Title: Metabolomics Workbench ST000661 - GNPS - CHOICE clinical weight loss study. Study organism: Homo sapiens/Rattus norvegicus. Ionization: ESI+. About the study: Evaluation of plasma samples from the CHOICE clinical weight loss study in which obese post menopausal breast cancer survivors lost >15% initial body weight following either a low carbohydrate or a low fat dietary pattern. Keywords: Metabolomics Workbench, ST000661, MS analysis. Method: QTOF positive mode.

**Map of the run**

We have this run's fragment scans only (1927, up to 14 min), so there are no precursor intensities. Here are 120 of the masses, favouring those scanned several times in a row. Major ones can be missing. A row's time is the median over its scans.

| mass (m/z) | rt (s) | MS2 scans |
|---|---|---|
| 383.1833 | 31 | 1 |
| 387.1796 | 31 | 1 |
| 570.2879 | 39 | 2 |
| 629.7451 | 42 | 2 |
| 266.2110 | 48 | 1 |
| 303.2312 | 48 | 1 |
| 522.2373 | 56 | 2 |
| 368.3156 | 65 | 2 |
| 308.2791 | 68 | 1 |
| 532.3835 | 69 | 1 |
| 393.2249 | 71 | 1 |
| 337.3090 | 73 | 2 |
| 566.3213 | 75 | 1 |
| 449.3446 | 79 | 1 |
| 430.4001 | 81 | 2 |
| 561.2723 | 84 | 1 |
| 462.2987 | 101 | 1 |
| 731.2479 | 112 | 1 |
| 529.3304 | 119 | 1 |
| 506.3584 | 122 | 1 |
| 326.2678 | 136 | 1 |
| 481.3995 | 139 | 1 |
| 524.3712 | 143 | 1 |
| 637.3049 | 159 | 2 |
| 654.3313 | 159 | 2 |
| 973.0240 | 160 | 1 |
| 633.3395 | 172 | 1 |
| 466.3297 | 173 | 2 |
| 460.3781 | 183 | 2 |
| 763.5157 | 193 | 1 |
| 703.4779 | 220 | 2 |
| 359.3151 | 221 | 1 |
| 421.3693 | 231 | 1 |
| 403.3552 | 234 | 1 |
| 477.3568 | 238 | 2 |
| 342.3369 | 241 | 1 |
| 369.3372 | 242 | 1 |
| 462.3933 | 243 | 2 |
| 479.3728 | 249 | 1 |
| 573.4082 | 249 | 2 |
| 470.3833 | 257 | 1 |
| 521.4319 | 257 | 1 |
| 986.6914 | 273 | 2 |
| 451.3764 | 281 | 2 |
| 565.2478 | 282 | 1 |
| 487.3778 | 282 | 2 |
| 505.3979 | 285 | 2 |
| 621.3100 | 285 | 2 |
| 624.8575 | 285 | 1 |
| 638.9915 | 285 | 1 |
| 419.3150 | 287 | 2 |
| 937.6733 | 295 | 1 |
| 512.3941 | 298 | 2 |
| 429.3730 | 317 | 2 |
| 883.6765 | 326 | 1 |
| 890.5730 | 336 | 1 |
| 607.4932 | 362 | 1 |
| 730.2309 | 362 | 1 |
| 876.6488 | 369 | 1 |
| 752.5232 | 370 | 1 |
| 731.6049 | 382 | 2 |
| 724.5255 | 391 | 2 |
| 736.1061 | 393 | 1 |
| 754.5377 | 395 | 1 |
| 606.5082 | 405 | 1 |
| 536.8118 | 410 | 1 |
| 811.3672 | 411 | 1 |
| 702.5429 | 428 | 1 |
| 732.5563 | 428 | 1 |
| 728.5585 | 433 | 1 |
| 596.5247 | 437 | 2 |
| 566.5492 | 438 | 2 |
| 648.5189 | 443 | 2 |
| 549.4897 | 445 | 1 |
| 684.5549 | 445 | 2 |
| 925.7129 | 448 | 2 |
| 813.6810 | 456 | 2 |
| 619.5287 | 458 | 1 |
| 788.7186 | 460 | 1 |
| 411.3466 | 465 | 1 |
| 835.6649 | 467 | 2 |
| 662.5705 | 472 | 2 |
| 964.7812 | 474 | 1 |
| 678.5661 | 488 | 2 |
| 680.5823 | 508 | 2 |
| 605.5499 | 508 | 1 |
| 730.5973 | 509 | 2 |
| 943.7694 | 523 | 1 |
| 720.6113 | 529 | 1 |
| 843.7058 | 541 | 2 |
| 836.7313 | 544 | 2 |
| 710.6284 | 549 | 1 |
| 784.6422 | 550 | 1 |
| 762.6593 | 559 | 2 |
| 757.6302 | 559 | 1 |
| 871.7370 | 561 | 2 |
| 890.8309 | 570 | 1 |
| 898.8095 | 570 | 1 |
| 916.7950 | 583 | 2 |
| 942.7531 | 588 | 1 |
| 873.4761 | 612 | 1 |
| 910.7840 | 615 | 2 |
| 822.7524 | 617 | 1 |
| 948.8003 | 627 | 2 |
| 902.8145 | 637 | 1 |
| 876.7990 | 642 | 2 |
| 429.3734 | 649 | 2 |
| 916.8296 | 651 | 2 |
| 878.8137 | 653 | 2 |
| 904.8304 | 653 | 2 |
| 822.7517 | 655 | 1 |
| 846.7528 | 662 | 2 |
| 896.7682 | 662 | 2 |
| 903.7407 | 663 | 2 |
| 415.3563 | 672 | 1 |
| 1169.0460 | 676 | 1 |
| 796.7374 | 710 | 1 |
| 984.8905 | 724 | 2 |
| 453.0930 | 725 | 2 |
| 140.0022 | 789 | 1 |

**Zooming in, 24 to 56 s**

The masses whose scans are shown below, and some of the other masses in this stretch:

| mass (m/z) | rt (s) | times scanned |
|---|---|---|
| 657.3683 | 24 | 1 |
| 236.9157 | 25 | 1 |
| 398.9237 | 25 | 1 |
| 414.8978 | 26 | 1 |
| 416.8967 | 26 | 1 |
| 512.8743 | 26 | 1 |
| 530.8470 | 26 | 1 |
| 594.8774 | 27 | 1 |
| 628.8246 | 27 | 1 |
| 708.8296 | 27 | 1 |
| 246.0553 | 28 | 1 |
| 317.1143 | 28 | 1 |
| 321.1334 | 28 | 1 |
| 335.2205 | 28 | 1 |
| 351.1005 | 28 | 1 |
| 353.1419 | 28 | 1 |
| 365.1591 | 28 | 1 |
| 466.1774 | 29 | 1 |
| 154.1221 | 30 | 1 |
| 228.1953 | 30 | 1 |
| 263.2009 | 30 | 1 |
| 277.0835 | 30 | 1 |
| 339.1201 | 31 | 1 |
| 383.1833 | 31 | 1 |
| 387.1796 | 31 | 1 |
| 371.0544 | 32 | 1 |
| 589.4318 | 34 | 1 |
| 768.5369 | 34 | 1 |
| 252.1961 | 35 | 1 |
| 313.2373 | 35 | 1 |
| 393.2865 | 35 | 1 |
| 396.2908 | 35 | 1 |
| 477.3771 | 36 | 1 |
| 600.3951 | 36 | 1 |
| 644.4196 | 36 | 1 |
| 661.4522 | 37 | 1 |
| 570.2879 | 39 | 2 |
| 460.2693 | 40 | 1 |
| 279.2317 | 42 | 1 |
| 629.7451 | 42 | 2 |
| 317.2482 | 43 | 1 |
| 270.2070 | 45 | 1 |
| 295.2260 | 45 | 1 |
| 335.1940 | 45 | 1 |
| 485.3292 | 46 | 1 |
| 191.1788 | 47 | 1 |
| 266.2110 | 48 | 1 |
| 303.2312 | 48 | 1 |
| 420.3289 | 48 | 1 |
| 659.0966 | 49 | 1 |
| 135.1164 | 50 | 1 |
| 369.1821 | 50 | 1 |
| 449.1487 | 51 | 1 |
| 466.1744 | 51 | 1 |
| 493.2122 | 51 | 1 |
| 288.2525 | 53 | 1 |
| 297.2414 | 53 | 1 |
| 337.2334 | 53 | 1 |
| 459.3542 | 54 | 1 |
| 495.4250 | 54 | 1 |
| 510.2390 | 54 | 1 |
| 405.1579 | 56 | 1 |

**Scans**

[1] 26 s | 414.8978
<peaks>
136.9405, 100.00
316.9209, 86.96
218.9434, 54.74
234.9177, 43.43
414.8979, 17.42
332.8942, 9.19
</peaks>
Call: Reads as inorganic or metal-containing ion. Confidence 0.80.

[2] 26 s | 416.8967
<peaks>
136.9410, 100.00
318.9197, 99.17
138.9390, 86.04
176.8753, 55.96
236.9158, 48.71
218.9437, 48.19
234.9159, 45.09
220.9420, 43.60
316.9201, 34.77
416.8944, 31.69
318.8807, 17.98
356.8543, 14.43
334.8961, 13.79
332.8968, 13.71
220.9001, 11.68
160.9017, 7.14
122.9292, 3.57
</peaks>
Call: Reads as inorganic or metal-containing ion. Confidence 0.80.

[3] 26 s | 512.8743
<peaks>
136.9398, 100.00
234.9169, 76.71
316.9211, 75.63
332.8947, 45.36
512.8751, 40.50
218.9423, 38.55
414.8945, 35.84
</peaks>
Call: Reads as inorganic or metal-containing ion. Confidence 0.80.

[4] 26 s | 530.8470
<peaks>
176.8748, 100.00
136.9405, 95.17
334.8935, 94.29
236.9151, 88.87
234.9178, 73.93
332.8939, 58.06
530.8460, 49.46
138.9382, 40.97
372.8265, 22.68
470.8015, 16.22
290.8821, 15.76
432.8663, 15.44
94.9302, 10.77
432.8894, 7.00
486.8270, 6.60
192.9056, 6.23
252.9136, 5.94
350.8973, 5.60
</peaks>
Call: Reads as inorganic or metal-containing ion. Confidence 0.80.

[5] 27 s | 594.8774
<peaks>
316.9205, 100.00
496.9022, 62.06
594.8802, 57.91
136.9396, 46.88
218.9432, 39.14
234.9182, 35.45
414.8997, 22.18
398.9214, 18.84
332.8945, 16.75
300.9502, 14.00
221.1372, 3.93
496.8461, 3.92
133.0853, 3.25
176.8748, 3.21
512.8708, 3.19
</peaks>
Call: Reads as inorganic or metal-containing ion. Confidence 0.80.

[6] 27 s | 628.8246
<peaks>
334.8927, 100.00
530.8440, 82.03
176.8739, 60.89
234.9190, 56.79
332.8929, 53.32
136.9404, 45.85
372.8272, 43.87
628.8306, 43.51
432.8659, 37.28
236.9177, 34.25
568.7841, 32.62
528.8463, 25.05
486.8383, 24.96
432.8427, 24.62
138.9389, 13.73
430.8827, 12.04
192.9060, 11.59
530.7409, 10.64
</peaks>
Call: Reads as inorganic or metal-containing ion. Confidence 0.80.

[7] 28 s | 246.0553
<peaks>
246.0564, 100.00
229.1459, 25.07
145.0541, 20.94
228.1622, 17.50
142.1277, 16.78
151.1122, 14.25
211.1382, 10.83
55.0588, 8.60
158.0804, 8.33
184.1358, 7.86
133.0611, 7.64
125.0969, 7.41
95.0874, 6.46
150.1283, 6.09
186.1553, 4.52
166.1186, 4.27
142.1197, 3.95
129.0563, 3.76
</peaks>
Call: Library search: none. Formula: undetermined. Fragments with one fitting formula: 125.0969 C8H13O+.

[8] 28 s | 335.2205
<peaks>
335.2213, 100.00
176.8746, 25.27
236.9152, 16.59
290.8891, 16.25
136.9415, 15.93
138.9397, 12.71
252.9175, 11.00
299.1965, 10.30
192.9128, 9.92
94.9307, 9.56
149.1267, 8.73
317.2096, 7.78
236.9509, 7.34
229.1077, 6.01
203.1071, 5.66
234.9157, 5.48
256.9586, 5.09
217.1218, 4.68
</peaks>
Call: The ion is C20H31O4+. A better scan would help confirm this.

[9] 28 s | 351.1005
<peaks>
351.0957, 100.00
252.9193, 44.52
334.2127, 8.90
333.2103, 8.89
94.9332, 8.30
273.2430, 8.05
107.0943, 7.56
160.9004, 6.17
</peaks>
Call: Best ion formula, uncertain: C16H19N2O5S+.

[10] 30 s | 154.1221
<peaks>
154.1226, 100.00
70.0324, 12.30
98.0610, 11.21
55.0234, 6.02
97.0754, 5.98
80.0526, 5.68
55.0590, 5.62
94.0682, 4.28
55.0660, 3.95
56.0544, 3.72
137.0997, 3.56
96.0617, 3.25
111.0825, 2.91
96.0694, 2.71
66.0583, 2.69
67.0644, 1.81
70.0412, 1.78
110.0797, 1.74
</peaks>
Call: Best ion formula, uncertain: C9H16NO+.

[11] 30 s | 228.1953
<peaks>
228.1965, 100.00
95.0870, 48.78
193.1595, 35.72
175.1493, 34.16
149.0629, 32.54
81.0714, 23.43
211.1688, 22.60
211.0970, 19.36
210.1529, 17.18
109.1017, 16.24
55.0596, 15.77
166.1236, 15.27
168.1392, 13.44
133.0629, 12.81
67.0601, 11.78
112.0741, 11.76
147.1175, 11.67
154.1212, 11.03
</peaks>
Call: The ion is C13H26NO2+.

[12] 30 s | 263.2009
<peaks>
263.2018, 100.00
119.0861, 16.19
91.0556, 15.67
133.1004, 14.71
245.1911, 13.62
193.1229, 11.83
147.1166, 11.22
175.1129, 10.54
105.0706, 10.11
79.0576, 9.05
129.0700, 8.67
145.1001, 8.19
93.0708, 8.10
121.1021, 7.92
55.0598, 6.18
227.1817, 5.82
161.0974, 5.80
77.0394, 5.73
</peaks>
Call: The ion is C17H27O2+. Confidence 1.00.
Peak assignments:
- 263.2018: precursor
- 245.1911: C17H25O+ (H2O lost)
- 193.1229: C12H17O2+ (C5H10 lost)
- 175.1129: C12H15O+ (C5H12O lost)
- 147.1166: C11H15+
- 133.1004: C10H13+
- 129.0700: C10H9+
- 121.1021: C9H13+
- 119.0861: C9H11+
- 105.0706: C8H9+
- 93.0708: C7H9+
- 77.0394: C6H5+

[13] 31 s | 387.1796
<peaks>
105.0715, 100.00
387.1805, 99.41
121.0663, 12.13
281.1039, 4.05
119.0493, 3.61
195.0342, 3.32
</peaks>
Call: The ion is C22H27O6+. A better scan would help confirm this.

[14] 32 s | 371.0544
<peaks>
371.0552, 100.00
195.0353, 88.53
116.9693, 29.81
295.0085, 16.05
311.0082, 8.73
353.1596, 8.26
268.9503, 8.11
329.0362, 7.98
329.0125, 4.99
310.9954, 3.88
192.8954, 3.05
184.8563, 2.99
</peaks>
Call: Reads as metal adduct ion. Confidence 0.78.

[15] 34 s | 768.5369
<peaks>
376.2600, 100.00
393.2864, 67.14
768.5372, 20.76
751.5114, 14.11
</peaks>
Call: Tentatively CC(C)(C)C(=O)Nc1cc(NC(=O)C(C)(C)C)cc(NC(=O)C(C)(C)C)c1 (C21H33N3O3, [2M+NH4]+). This ion alone may not settle the call. Confidence 0.61.
Peak assignments:
- 768.5372: precursor
- 751.5114: C42H67N6O6+ (NH3 lost)
- 393.2864: C21H37N4O3+
- 376.2600: C21H34N3O3+

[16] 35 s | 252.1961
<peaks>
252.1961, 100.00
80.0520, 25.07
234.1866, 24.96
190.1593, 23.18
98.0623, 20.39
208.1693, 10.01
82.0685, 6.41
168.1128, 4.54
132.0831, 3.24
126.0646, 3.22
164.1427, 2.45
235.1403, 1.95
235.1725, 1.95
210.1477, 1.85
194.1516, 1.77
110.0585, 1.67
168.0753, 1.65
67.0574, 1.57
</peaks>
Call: The ion is C15H26NO2+.

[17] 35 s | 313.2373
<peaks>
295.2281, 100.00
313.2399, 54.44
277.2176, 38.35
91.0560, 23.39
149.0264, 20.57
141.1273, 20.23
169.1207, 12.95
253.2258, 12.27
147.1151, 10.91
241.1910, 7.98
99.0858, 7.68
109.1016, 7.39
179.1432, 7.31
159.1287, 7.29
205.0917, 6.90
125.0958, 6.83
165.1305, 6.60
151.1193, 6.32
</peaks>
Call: Likely formula C18H32O4 ([M+H]+, ion C18H33O4+). Confidence 0.78.
Peak assignments:
- 313.2399: precursor
- 295.2281: C18H31O3+ (H2O lost)
- 277.2176: C18H29O2+ (2 H2O lost)
- 179.1432: C12H19O+
- 141.1273: C9H17O+
- 125.0958: C8H13O+
- 109.1016: C8H13+

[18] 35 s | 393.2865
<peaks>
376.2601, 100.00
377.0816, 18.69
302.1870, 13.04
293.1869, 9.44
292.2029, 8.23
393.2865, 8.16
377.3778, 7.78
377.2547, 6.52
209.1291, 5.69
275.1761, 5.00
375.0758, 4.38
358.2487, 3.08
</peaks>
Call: Elutes with scan 15, and the two masses fit one molecule, C21H33N3O3, as [2M+NH4]+ there and [M+NH4]+ here. Tentatively CC(C)(C)C(=O)Nc1cc(NC(=O)C(C)(C)C)cc(NC(=O)C(C)(C)C)c1 (C21H33N3O3, [M+NH4]+). Confidence 0.63.
Peak assignments:
- 393.2865: precursor
- 377.2547: C20H33N4O3+ (CH4 lost)
- 376.2601: C21H34N3O3+ (NH3 lost)
- 302.1870: C19H26O3+•
- 293.1869: C16H25N2O3+
- 292.2029: C16H26N3O2+
- 275.1761: C16H23N2O2+
- 209.1291: C11H17N2O2+
Structure candidates for C21H33N3O3 [M+NH4]+, most likely first:
- CC(C)(C)C(=O)Nc1cc(NC(=O)C(C)(C)C)cc(NC(=O)C(C)(C)C)c1 (0.63)
- N-[3,5-bis(2-methylbutanoylamino)phenyl]-2-methylbutanamide, CCC(C)C(=O)Nc1cc(NC(=O)C(C)CC)cc(NC(=O)C(C)CC)c1 (0.05)
- something else (0.32)

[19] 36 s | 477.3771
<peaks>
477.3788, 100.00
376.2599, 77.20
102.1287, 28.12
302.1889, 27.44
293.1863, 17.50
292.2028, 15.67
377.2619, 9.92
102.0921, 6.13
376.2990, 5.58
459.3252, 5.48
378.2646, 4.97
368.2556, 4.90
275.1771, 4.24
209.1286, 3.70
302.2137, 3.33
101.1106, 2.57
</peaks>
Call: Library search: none. Formula: undetermined. Fragments with one fitting formula: 102.1287 C6H16N+, 102.0921 C5H12NO+.

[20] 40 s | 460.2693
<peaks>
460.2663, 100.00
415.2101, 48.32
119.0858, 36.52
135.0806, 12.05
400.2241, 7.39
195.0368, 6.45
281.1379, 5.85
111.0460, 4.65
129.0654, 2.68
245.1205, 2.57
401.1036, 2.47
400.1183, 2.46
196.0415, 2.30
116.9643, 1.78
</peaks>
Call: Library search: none. Formula: undetermined. Fragments with one fitting formula: 129.0654 C5H9N2O2+, 119.0858 C9H11+.

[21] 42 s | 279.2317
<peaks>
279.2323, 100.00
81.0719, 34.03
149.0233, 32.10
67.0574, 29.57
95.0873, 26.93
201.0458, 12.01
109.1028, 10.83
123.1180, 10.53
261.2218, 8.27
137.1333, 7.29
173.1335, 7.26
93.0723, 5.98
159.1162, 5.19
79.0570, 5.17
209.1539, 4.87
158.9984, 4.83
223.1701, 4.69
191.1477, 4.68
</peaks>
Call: The ion is C18H31O2+. A better scan would help confirm this. Some main peaks are unassigned, so the spectrum may be mixed.

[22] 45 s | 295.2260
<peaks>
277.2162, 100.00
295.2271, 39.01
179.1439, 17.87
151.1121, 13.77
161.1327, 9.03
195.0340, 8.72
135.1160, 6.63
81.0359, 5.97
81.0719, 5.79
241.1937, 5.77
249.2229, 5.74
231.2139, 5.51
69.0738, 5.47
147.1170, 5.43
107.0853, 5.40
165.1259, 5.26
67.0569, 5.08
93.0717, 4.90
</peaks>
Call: The ion is C18H31O3+. Confidence 1.00.
Peak assignments:
- 295.2271: precursor
- 277.2162: C18H29O2+ (H2O lost)
- 249.2229: C17H29O+ (CH2O2 lost)
- 179.1439: C12H19O+
- 161.1327: C12H17+
- 151.1121: C10H15O+
- 147.1170: C11H15+
- 107.0853: C8H11+

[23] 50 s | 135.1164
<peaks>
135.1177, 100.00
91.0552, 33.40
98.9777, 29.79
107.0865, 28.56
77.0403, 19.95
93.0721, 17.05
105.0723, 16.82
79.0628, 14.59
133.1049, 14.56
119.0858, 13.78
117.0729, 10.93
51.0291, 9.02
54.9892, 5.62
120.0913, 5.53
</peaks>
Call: The ion is C10H15+.

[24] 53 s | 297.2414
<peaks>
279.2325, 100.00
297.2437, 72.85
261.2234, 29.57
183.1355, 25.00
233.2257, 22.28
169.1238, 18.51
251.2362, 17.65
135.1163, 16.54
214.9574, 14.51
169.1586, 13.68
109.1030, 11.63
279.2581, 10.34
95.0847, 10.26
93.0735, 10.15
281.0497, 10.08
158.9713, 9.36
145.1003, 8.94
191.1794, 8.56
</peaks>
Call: The ion is C18H33O3+. Confidence 0.99.
Peak assignments:
- 297.2437: precursor
- 279.2325: C18H31O2+ (H2O lost)
- 251.2362: C17H31O+ (CH2O2 lost)
- 233.2257: C17H29+ (CH2O2 + H2O lost)
- 191.1794: C14H23+
- 169.1586: C11H21O+
- 135.1163: C10H15+
- 95.0847: C7H11+

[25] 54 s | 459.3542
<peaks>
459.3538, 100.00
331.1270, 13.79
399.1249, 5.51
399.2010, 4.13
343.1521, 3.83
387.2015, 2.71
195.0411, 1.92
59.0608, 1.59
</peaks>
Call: Best ion formula, uncertain: C26H48N2NaO3+. This ion alone may not settle the call.

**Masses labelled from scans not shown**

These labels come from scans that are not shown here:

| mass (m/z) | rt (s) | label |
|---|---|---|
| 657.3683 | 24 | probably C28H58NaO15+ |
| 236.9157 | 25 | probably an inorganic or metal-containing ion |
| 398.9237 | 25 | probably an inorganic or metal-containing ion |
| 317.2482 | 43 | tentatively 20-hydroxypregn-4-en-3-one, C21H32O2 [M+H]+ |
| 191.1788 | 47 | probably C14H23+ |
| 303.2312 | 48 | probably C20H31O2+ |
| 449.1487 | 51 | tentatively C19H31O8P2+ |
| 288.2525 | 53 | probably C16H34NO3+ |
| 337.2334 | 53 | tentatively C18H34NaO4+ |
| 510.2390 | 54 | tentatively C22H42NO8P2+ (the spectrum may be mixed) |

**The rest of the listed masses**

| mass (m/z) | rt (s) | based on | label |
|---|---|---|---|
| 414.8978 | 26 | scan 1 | probably an inorganic or metal-containing ion |
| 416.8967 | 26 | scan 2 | probably an inorganic or metal-containing ion |
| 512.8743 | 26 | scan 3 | probably an inorganic or metal-containing ion |
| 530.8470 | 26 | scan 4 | probably an inorganic or metal-containing ion |
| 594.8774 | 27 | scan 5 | probably an inorganic or metal-containing ion |
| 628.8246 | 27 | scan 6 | probably an inorganic or metal-containing ion |
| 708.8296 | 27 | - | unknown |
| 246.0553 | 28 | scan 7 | unknown |
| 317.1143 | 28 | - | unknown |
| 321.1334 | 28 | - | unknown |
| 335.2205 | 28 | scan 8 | probably C20H31O4+ |
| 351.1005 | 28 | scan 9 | tentatively C16H19N2O5S+ |
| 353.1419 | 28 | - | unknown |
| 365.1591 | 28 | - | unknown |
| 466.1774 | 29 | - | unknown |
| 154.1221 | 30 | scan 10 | tentatively C9H16NO+ |
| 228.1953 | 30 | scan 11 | probably C13H26NO2+ |
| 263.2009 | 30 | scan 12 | C17H27O2+ |
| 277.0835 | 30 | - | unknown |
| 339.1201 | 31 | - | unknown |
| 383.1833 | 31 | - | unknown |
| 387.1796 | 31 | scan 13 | probably C22H27O6+ |
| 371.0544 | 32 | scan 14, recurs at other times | probably a metal adduct ion (perhaps background, or a peak's tail) |
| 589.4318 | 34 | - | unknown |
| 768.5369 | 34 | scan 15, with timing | probably [2M+NH4]+ of the molecule that gives 393.2865 (C21H33N3O3), usually a lab contaminant |
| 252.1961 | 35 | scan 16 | probably C15H26NO2+ |
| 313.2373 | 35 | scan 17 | probably C18H32O4 [M+H]+ |
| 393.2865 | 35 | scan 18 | tentatively CC(C)(C)C(=O)Nc1cc(NC(=O)C(C)(C)C)cc(NC(=O)C(C)(C)C)c1, C21H33N3O3 [M+NH4]+, usually a lab contaminant |
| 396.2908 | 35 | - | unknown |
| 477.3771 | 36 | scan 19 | unknown |
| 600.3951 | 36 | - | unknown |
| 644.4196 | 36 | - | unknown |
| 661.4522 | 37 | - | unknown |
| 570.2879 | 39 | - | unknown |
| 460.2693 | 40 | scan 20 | unknown |
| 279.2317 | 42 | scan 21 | probably C18H31O2+ (the spectrum may be mixed) |
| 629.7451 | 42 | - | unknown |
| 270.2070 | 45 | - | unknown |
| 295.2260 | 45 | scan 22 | C18H31O3+ |
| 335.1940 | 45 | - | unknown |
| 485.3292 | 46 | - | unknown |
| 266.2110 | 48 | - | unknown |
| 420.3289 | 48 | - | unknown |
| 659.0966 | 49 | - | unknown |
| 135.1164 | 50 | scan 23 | probably C10H15+ |
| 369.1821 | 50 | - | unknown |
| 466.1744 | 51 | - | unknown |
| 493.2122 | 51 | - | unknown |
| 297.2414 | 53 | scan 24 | C18H33O3+ |
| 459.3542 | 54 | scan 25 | tentatively C26H48N2NaO3+ |
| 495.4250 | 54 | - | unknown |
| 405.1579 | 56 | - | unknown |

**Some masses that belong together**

- At 35 s, 2 masses probably come from one molecule, tentatively CC(C)(C)C(=O)Nc1cc(NC(=O)C(C)(C)C)cc(NC(=O)C(C)(C)C)c1 (C21H33N3O3), usually a lab contaminant: 393.2865 [M+NH4]+ and 768.5369 [2M+NH4]+.